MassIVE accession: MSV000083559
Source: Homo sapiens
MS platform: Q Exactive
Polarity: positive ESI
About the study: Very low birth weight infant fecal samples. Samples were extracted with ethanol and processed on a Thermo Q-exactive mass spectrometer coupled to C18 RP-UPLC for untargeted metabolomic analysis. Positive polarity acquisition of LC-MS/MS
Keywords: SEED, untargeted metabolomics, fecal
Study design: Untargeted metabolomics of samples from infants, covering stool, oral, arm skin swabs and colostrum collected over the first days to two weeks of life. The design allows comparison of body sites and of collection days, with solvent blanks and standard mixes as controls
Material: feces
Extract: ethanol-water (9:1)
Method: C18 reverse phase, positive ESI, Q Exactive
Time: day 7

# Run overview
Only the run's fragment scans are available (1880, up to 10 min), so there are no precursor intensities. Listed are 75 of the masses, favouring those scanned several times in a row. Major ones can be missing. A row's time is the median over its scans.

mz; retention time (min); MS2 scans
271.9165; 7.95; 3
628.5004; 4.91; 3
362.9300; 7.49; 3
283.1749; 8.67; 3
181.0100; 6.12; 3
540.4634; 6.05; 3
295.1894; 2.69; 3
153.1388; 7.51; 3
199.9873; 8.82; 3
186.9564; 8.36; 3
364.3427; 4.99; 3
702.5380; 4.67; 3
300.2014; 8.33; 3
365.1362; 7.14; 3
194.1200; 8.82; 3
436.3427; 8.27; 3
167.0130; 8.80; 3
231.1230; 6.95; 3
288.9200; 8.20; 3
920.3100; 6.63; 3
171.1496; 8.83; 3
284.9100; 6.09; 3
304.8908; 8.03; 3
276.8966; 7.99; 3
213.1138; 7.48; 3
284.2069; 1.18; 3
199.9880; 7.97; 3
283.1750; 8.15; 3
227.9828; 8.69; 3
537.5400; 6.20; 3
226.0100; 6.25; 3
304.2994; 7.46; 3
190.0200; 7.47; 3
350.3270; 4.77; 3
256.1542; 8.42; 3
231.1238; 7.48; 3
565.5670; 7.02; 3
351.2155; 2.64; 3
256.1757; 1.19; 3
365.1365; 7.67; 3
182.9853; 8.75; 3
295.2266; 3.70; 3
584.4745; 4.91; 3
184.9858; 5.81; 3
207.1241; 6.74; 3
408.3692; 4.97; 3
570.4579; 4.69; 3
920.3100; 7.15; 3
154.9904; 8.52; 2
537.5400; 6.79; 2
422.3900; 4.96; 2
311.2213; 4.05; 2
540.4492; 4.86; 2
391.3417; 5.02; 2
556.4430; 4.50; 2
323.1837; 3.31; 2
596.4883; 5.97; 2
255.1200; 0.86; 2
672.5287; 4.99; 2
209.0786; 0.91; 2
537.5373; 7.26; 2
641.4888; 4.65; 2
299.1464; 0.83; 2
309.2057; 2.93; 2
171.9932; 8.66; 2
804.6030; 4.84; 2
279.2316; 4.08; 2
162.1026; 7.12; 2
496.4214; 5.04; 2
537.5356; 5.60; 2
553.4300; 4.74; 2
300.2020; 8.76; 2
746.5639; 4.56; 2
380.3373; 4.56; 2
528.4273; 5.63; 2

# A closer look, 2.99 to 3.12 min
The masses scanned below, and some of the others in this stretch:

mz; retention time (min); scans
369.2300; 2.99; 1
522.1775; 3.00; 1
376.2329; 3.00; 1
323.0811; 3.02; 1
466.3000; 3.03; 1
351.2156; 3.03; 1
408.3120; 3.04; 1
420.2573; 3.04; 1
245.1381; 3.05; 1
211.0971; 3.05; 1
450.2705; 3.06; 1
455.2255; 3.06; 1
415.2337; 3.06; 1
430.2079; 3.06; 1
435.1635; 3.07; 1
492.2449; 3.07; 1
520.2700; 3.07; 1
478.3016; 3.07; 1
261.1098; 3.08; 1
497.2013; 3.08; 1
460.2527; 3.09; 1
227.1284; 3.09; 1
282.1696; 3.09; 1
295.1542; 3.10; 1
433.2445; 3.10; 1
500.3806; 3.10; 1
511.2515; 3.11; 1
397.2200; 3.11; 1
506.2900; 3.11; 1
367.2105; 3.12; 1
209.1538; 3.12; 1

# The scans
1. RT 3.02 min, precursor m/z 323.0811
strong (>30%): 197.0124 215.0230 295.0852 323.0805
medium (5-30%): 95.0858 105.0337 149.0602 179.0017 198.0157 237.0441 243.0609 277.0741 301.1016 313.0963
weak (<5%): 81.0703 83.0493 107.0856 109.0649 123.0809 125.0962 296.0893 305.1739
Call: Likely metal adduct ion. A better scan would help confirm this. Estimated probability 0.57.

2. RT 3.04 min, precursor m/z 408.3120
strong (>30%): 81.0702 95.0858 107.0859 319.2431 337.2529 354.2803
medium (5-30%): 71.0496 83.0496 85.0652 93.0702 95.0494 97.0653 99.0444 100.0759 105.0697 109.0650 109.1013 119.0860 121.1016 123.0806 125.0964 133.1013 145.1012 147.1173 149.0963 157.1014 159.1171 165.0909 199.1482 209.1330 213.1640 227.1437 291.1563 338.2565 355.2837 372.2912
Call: Tentative composition C24H42NO4+. Estimated probability 0.78. Likely class: Steroids and steroid derivatives.
Ranked candidates: CC(CCC(N)=O)C1CCC2C3C(O)CC4CC(O)CCC4(C)C3CC(O)C12C as [M+H]+: 0.39 | CC(CCC(=O)O)C1CCC2C3C(O)CC4CC(N)CCC4(C)C3CC(O)C12C as [M+H]+: 0.06 | 3alpha,12beta-Dihydroxy-5beta-chol-6-en-24-oic Acid, CC(CCC(=O)O)C1CCC2C3C=CC4CC(O)CCC4(C)C3CC(O)C12C as [M+NH4]+: 0.04 | other: 0.51
Peaks: 71.0496 = C4H7O+ | 81.0702 = C6H9+ | 83.0496 = C5H7O+ | 85.0652 = C5H9O+ | 93.0702 = C7H9+ | 95.0494 = C6H7O+ | 95.0858 = C7H11+ | 97.0653 = C6H9O+ | 99.0444 = C5H7O2+ | 100.0759 = C5H10NO+ | 105.0697 = C8H9+ | 107.0859 = C8H11+ | 109.0650 = C7H9O+ | 109.1013 = C8H13+ | 119.0860 = C9H11+ | 121.1016 = C9H13+ | 123.0806 = C8H11O+ | 125.0964 = C8H13O+ | 133.1013 = C10H13+ | 145.1012 = C11H13+ | 147.1173 = C11H15+ | 149.0963 = C10H13O+ | 157.1014 = C12H13+ | 159.1171 = C12H15+ | 165.0909 = C10H13O2+ | 199.1482 = C15H19+ | 209.1330 = C16H17+ | 213.1640 = C16H21+ | 319.2431 = C24H31+ | 337.2529 = C24H33O+ | 354.2803 = C24H36NO+ (3 H2O lost) | 372.2912 = C24H38NO2+ (2 H2O lost)

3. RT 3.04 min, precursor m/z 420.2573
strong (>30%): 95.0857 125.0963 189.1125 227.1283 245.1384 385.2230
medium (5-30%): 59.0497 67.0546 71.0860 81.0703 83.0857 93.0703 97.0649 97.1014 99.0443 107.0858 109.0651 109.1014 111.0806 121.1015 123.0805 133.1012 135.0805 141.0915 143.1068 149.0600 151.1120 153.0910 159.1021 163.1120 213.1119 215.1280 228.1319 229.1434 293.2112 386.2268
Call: Tentative composition C20H38NO8+.
Peaks: 59.0497 = C3H7O+ | 67.0546 = C5H7+ | 71.0860 = C5H11+ | 81.0703 = C6H9+ | 83.0857 = C6H11+ | 93.0703 = C7H9+ | 95.0857 = C7H11+ | 97.0649 = C6H9O+ | 97.1014 = C7H13+ | 99.0443 = C5H7O2+ | 107.0858 = C8H11+ | 109.0651 = C7H9O+ | 109.1014 = C8H13+ | 111.0806 = C7H11O+ | 121.1015 = C9H13+ | 123.0805 = C8H11O+ | 125.0963 = C8H13O+ | 133.1012 = C10H13+ | 135.0805 = C9H11O+ | 141.0915 = C8H13O2+ | 143.1068 = C8H15O2+ | 149.0600 = C9H9O2+ | 151.1120 = C10H15O+ | 153.0910 = C9H13O2+ | 159.1021 = C8H15O3+ | 163.1120 = C11H15O+ | 189.1125 = C9H17O4+ | 213.1119 = C11H17O4+ | 215.1280 = C11H19O4+ | 227.1283 = C12H19O4+ | 229.1434 = C12H21O4+ | 245.1384 = C12H21O5+ | 293.2112 = C18H29O3+ | 385.2230 = C20H33O7+ (H2O + NH3 lost)

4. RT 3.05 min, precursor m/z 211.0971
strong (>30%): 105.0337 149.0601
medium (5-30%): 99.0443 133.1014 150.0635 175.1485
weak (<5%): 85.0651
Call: [M+H]+ of C11H14O4; a weak lead is 2-(2-Hydroxyethoxy)ethyl benzoate, O=C(OCCOCCO)c1ccccc1 or something close to it. Estimated probability 0.52. Likely class: Benzene and substituted derivatives.
Ranked candidates for C11H14O4 [M+H]+: 2-(2-Hydroxyethoxy)ethyl benzoate, O=C(OCCOCCO)c1ccccc1: 0.42 | other: 0.58
Peaks: 85.0651 = C5H9O+ | 99.0443 = C5H7O2+ | 105.0337 = C7H5O+ | 133.1014 = C10H13+ (CH2O4 lost) | 149.0601 = C9H9O2+ (C2H6O2 lost)

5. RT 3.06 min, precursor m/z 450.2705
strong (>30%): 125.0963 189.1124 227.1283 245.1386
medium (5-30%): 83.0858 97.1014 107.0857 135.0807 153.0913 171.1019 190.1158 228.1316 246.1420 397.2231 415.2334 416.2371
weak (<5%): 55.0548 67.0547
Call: Tentative composition C21H40NO9+.
Peaks: 55.0548 = C4H7+ | 67.0547 = C5H7+ | 83.0858 = C6H11+ | 97.1014 = C7H13+ | 107.0857 = C8H11+ | 125.0963 = C8H13O+ | 135.0807 = C9H11O+ | 153.0913 = C9H13O2+ | 171.1019 = C9H15O3+ | 189.1124 = C9H17O4+ | 227.1283 = C12H19O4+ | 245.1386 = C12H21O5+ | 397.2231 = C21H33O7+ (2 H2O + NH3 lost) | 415.2334 = C21H35O8+ (H2O + NH3 lost)

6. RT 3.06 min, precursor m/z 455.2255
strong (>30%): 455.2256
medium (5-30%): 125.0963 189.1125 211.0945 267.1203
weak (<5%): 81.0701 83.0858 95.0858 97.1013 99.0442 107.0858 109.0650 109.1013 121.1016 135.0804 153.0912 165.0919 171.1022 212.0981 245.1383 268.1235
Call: Tentative composition C21H36NaO9+.
Peaks: 81.0701 = C6H9+ | 83.0858 = C6H11+ | 95.0858 = C7H11+ | 97.1013 = C7H13+ | 99.0442 = C5H7O2+ | 107.0858 = C8H11+ | 109.0650 = C7H9O+ | 109.1013 = C8H13+ | 121.1016 = C9H13+ | 125.0963 = C8H13O+ | 135.0804 = C9H11O+ | 153.0912 = C9H13O2+ | 165.0919 = C10H13O2+ | 171.1022 = C9H15O3+ | 189.1125 = C9H17O4+ | 211.0945 = C9H16NaO4+ | 245.1383 = C12H21O5+ | 267.1203 = C12H20NaO5+ | 455.2256 = C21H36NaO9+ precursor

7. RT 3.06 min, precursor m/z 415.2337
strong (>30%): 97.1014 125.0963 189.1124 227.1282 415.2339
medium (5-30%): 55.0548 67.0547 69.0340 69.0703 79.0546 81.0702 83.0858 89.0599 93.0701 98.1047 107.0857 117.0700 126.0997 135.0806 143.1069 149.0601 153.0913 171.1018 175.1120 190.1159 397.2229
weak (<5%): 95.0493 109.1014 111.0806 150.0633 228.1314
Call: Composition C21H35O8+; not identified further. Estimated probability 0.94.
Peaks: 55.0548 = C4H7+ | 67.0547 = C5H7+ | 69.0340 = C4H5O+ | 69.0703 = C5H9+ | 79.0546 = C6H7+ | 81.0702 = C6H9+ | 83.0858 = C6H11+ | 89.0599 = C4H9O2+ | 93.0701 = C7H9+ | 95.0493 = C6H7O+ | 97.1014 = C7H13+ | 107.0857 = C8H11+ | 109.1014 = C8H13+ | 111.0806 = C7H11O+ | 117.0700 = C9H9+ | 125.0963 = C8H13O+ | 135.0806 = C9H11O+ | 143.1069 = C8H15O2+ | 149.0601 = C9H9O2+ | 153.0913 = C9H13O2+ | 171.1018 = C9H15O3+ | 175.1120 = C12H15O+ | 189.1124 = C9H17O4+ | 227.1282 = C12H19O4+ | 397.2229 = C21H33O7+ (H2O lost) | 415.2339 = C21H35O8+ precursor

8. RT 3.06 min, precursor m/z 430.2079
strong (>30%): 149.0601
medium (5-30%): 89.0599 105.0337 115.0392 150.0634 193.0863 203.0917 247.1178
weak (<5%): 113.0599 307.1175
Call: C20H32NO9+; most likely C20H28O9 as [M+NH4]+. No structure assigned. Estimated probability 0.96. Likely class: Benzene and substituted derivatives.
Ranked candidates for C20H28O9 [M+NH4]+: O=C(CCCC(=O)OCCOCCOC(=O)c1ccccc1)OCCOCCO (in silico): 0.12 | other: 0.88
Peaks: 89.0599 = C4H9O2+ | 105.0337 = C7H5O+ | 113.0599 = C6H9O2+ | 115.0392 = C5H7O3+ | 149.0601 = C9H9O2+ | 193.0863 = C11H13O3+ | 203.0917 = C9H15O5+ | 247.1178 = C11H19O6+

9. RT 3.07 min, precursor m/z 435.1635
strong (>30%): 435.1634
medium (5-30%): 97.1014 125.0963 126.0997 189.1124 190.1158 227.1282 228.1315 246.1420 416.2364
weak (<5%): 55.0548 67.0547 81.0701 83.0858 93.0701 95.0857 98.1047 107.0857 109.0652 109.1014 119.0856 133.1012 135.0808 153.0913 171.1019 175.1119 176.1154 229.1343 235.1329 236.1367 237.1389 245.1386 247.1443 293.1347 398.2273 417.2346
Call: Elutes with scan 8, and together they fit one molecule, C20H28O9, as [M+NH4]+ there and [M+Na]+ here. The ion is then C20H28NaO9+.
Peaks: 55.0548 = C4H7+ | 67.0547 = C5H7+ | 81.0701 = C6H9+ | 83.0858 = C6H11+ | 93.0701 = C7H9+ | 95.0857 = C7H11+ | 97.1014 = C7H13+ | 107.0857 = C8H11+ | 109.0652 = C7H9O+ | 109.1014 = C8H13+ | 119.0856 = C9H11+ | 125.0963 = C8H13O+ | 133.1012 = C10H13+ | 135.0808 = C9H11O+ | 153.0913 = C9H13O2+ | 171.1019 = C9H15O3+ | 175.1119 = C12H15O+ | 189.1124 = C9H17O4+ | 227.1282 = C12H19O4+ | 235.1329 = C14H19O3+ | 245.1386 = C12H21O5+ | 246.1420 = C19H18+• | 293.1347 = C14H22NaO5+ | 435.1634 = C20H28NaO9+ precursor

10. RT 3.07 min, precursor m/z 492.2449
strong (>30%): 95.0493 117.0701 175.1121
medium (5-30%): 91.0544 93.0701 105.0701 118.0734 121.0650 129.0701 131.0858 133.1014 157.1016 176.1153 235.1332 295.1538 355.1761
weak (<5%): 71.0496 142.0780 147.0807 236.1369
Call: C22H38NO11+; most likely C22H34O11 as [M+NH4]+. No structure assigned. Estimated probability 0.88.
Peaks: 71.0496 = C4H7O+ | 91.0544 = C7H7+ | 93.0701 = C7H9+ | 95.0493 = C6H7O+ | 105.0701 = C8H9+ | 117.0701 = C9H9+ | 121.0650 = C8H9O+ | 129.0701 = C10H9+ | 131.0858 = C10H11+ | 133.1014 = C10H13+ | 147.0807 = C10H11O+ | 157.1016 = C12H13+ | 175.1121 = C12H15O+ | 235.1332 = C14H19O3+ | 295.1538 = C16H23O5+ | 355.1761 = C18H27O7+

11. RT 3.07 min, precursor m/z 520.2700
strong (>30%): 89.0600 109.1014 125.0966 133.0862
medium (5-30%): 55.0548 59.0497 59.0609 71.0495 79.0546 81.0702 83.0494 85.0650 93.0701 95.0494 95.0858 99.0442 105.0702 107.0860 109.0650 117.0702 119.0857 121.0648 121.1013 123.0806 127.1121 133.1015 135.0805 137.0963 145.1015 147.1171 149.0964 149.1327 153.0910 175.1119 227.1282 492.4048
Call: Fragments with one fitting formula: 149.1327 C11H17+, 147.1171 C11H15+, 145.1015 C11H13+, 133.1015 C10H13+, 125.0966 C8H13O+, 121.1013 C9H13+, 119.0857 C9H11+, 117.0702 C9H9+, 109.1014 C8H13+, 107.0860 C8H11+, 105.0702 C8H9+, 95.0858 C7H11+, 93.0701 C7H9+, 89.0600 C4H9O2+, 81.0702 C6H9+, 79.0546 C6H7+, 71.0495 C4H7O+, 59.0609 C2H7N2+, 59.0497 C3H7O+, 55.0548 C4H7+.

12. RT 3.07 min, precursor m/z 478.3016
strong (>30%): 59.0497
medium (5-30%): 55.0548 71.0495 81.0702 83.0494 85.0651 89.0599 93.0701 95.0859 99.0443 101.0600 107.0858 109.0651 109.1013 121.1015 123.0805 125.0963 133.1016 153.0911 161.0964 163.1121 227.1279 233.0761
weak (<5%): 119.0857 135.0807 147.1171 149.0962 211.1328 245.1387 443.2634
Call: C23H44NO9+; most likely C23H40O9 as [M+NH4]+. No structure assigned. Estimated probability 0.86.
Peaks: 55.0548 = C4H7+ | 59.0497 = C3H7O+ | 71.0495 = C4H7O+ | 81.0702 = C6H9+ | 83.0494 = C5H7O+ | 85.0651 = C5H9O+ | 89.0599 = C4H9O2+ | 93.0701 = C7H9+ | 95.0859 = C7H11+ | 99.0443 = C5H7O2+ | 101.0600 = C5H9O2+ | 107.0858 = C8H11+ | 109.0651 = C7H9O+ | 109.1013 = C8H13+ | 119.0857 = C9H11+ | 121.1015 = C9H13+ | 123.0805 = C8H11O+ | 125.0963 = C8H13O+ | 133.1016 = C10H13+ | 135.0807 = C9H11O+ | 147.1171 = C11H15+ | 149.0962 = C10H13O+ | 153.0911 = C9H13O2+ | 161.0964 = C11H13O+ | 163.1121 = C11H15O+ | 211.1328 = C12H19O3+ | 227.1279 = C12H19O4+ | 245.1387 = C12H21O5+ | 443.2634 = C23H39O8+ (H2O + NH3 lost)

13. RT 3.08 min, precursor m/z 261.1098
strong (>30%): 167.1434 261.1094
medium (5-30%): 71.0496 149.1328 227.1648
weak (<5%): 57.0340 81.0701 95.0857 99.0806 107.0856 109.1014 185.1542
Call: Composition C13H18NaO4+; not identified further. Another ion of the same compound would help confirm this.

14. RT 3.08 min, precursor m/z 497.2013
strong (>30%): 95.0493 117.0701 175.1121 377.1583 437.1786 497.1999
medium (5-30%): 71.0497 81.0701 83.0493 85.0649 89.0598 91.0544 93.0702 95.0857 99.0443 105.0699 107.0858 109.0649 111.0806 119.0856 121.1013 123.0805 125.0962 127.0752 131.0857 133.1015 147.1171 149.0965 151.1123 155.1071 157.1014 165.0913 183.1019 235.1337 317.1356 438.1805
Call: Elutes with scan 10, and the two masses fit one molecule, C22H34O11, as [M+NH4]+ there and [M+Na]+ here. The ion is then C22H34NaO11+.
Peaks: 71.0497 = C4H7O+ | 81.0701 = C6H9+ | 83.0493 = C5H7O+ | 85.0649 = C5H9O+ | 89.0598 = C4H9O2+ | 91.0544 = C7H7+ | 93.0702 = C7H9+ | 95.0493 = C6H7O+ | 95.0857 = C7H11+ | 99.0443 = C5H7O2+ | 105.0699 = C8H9+ | 107.0858 = C8H11+ | 109.0649 = C7H9O+ | 111.0806 = C7H11O+ | 117.0701 = C9H9+ | 119.0856 = C9H11+ | 121.1013 = C9H13+ | 123.0805 = C8H11O+ | 125.0962 = C8H13O+ | 127.0752 = C7H11O2+ | 131.0857 = C10H11+ | 133.1015 = C10H13+ | 147.1171 = C11H15+ | 149.0965 = C10H13O+ | 151.1123 = C10H15O+ | 155.1071 = C9H15O2+ | 157.1014 = C12H13+ | 165.0913 = C10H13O2+ | 175.1121 = C12H15O+ | 183.1019 = C10H15O3+ | 235.1337 = C14H19O3+ | 317.1356 = C16H22NaO5+ | 437.1786 = C20H30NaO9+ (C2H4O2 lost) | 497.1999 = C22H34NaO11+ precursor

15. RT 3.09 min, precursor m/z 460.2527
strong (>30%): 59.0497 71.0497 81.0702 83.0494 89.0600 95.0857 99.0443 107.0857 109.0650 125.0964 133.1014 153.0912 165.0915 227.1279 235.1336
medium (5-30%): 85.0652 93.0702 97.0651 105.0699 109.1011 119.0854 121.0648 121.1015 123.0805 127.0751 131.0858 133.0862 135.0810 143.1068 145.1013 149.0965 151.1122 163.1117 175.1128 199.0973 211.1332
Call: Tentative composition C22H38NO9+. Estimated probability 0.78.
Peaks: 59.0497 = C3H7O+ | 71.0497 = C4H7O+ | 81.0702 = C6H9+ | 83.0494 = C5H7O+ | 85.0652 = C5H9O+ | 89.0600 = C4H9O2+ | 93.0702 = C7H9+ | 95.0857 = C7H11+ | 97.0651 = C6H9O+ | 99.0443 = C5H7O2+ | 105.0699 = C8H9+ | 107.0857 = C8H11+ | 109.0650 = C7H9O+ | 109.1011 = C8H13+ | 119.0854 = C9H11+ | 121.0648 = C8H9O+ | 121.1015 = C9H13+ | 123.0805 = C8H11O+ | 125.0964 = C8H13O+ | 127.0751 = C7H11O2+ | 131.0858 = C10H11+ | 133.0862 = C6H13O3+ | 133.1014 = C10H13+ | 135.0810 = C9H11O+ | 143.1068 = C8H15O2+ | 145.1013 = C11H13+ | 149.0965 = C10H13O+ | 151.1122 = C10H15O+ | 153.0912 = C9H13O2+ | 163.1117 = C11H15O+ | 165.0915 = C10H13O2+ | 175.1128 = C12H15O+ | 199.0973 = C10H15O4+ | 211.1332 = C12H19O3+ | 227.1279 = C12H19O4+ | 235.1336 = C14H19O3+

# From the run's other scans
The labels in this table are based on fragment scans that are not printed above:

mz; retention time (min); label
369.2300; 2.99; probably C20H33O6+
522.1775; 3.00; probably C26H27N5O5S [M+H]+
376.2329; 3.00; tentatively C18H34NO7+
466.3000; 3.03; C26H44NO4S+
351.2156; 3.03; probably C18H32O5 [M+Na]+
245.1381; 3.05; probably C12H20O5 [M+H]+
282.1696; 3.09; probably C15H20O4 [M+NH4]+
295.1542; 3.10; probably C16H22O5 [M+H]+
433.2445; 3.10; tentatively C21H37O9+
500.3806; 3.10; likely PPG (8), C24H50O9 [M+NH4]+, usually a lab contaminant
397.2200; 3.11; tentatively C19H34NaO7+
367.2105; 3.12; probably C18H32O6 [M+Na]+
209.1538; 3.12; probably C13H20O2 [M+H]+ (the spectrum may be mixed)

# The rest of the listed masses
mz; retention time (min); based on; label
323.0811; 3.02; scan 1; probably a metal adduct ion
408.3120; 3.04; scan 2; tentatively C24H42NO4+
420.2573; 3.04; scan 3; tentatively C20H38NO8+
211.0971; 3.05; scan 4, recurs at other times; tentatively 2-(2-Hydroxyethoxy)ethyl benzoate or an isomer, C11H14O4 [M+H]+, usually a lab contaminant (perhaps background, or a peak's tail)
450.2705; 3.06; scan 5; tentatively C21H40NO9+
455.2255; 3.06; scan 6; tentatively C21H36NaO9+
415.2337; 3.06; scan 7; C21H35O8+
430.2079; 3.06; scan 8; probably C20H28O9 [M+NH4]+
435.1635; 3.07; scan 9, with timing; probably [M+Na]+ of the molecule that gives 430.2079 (C20H28O9)
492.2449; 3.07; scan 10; probably C22H34O11 [M+NH4]+
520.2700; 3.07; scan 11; unlabelled
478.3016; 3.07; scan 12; probably C23H40O9 [M+NH4]+
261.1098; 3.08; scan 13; probably C13H18NaO4+
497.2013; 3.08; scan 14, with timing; probably [M+Na]+ of the molecule that gives 492.2449 (C22H34O11)
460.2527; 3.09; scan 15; tentatively C22H38NO9+
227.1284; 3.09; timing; probably [M+H-H2O]+ of the molecule that gives 245.1381 (C12H20O5)
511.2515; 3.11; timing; probably [2M+Na]+ of the molecule that gives 245.1381 (C12H20O5)
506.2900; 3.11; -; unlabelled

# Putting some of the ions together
- At 3.05 min, 3 masses probably come from one molecule, C12H20O5: 245.1381 [M+H]+, 227.1284 [M+H-H2O]+ and 511.2515 [2M+Na]+.
- At 3.06 min, 2 masses probably come from one molecule, C20H28O9: 430.2079 [M+NH4]+ and 435.1635 [M+Na]+.
- At 3.07 min, 2 masses probably come from one molecule, C22H34O11: 492.2449 [M+NH4]+ and 497.2013 [M+Na]+.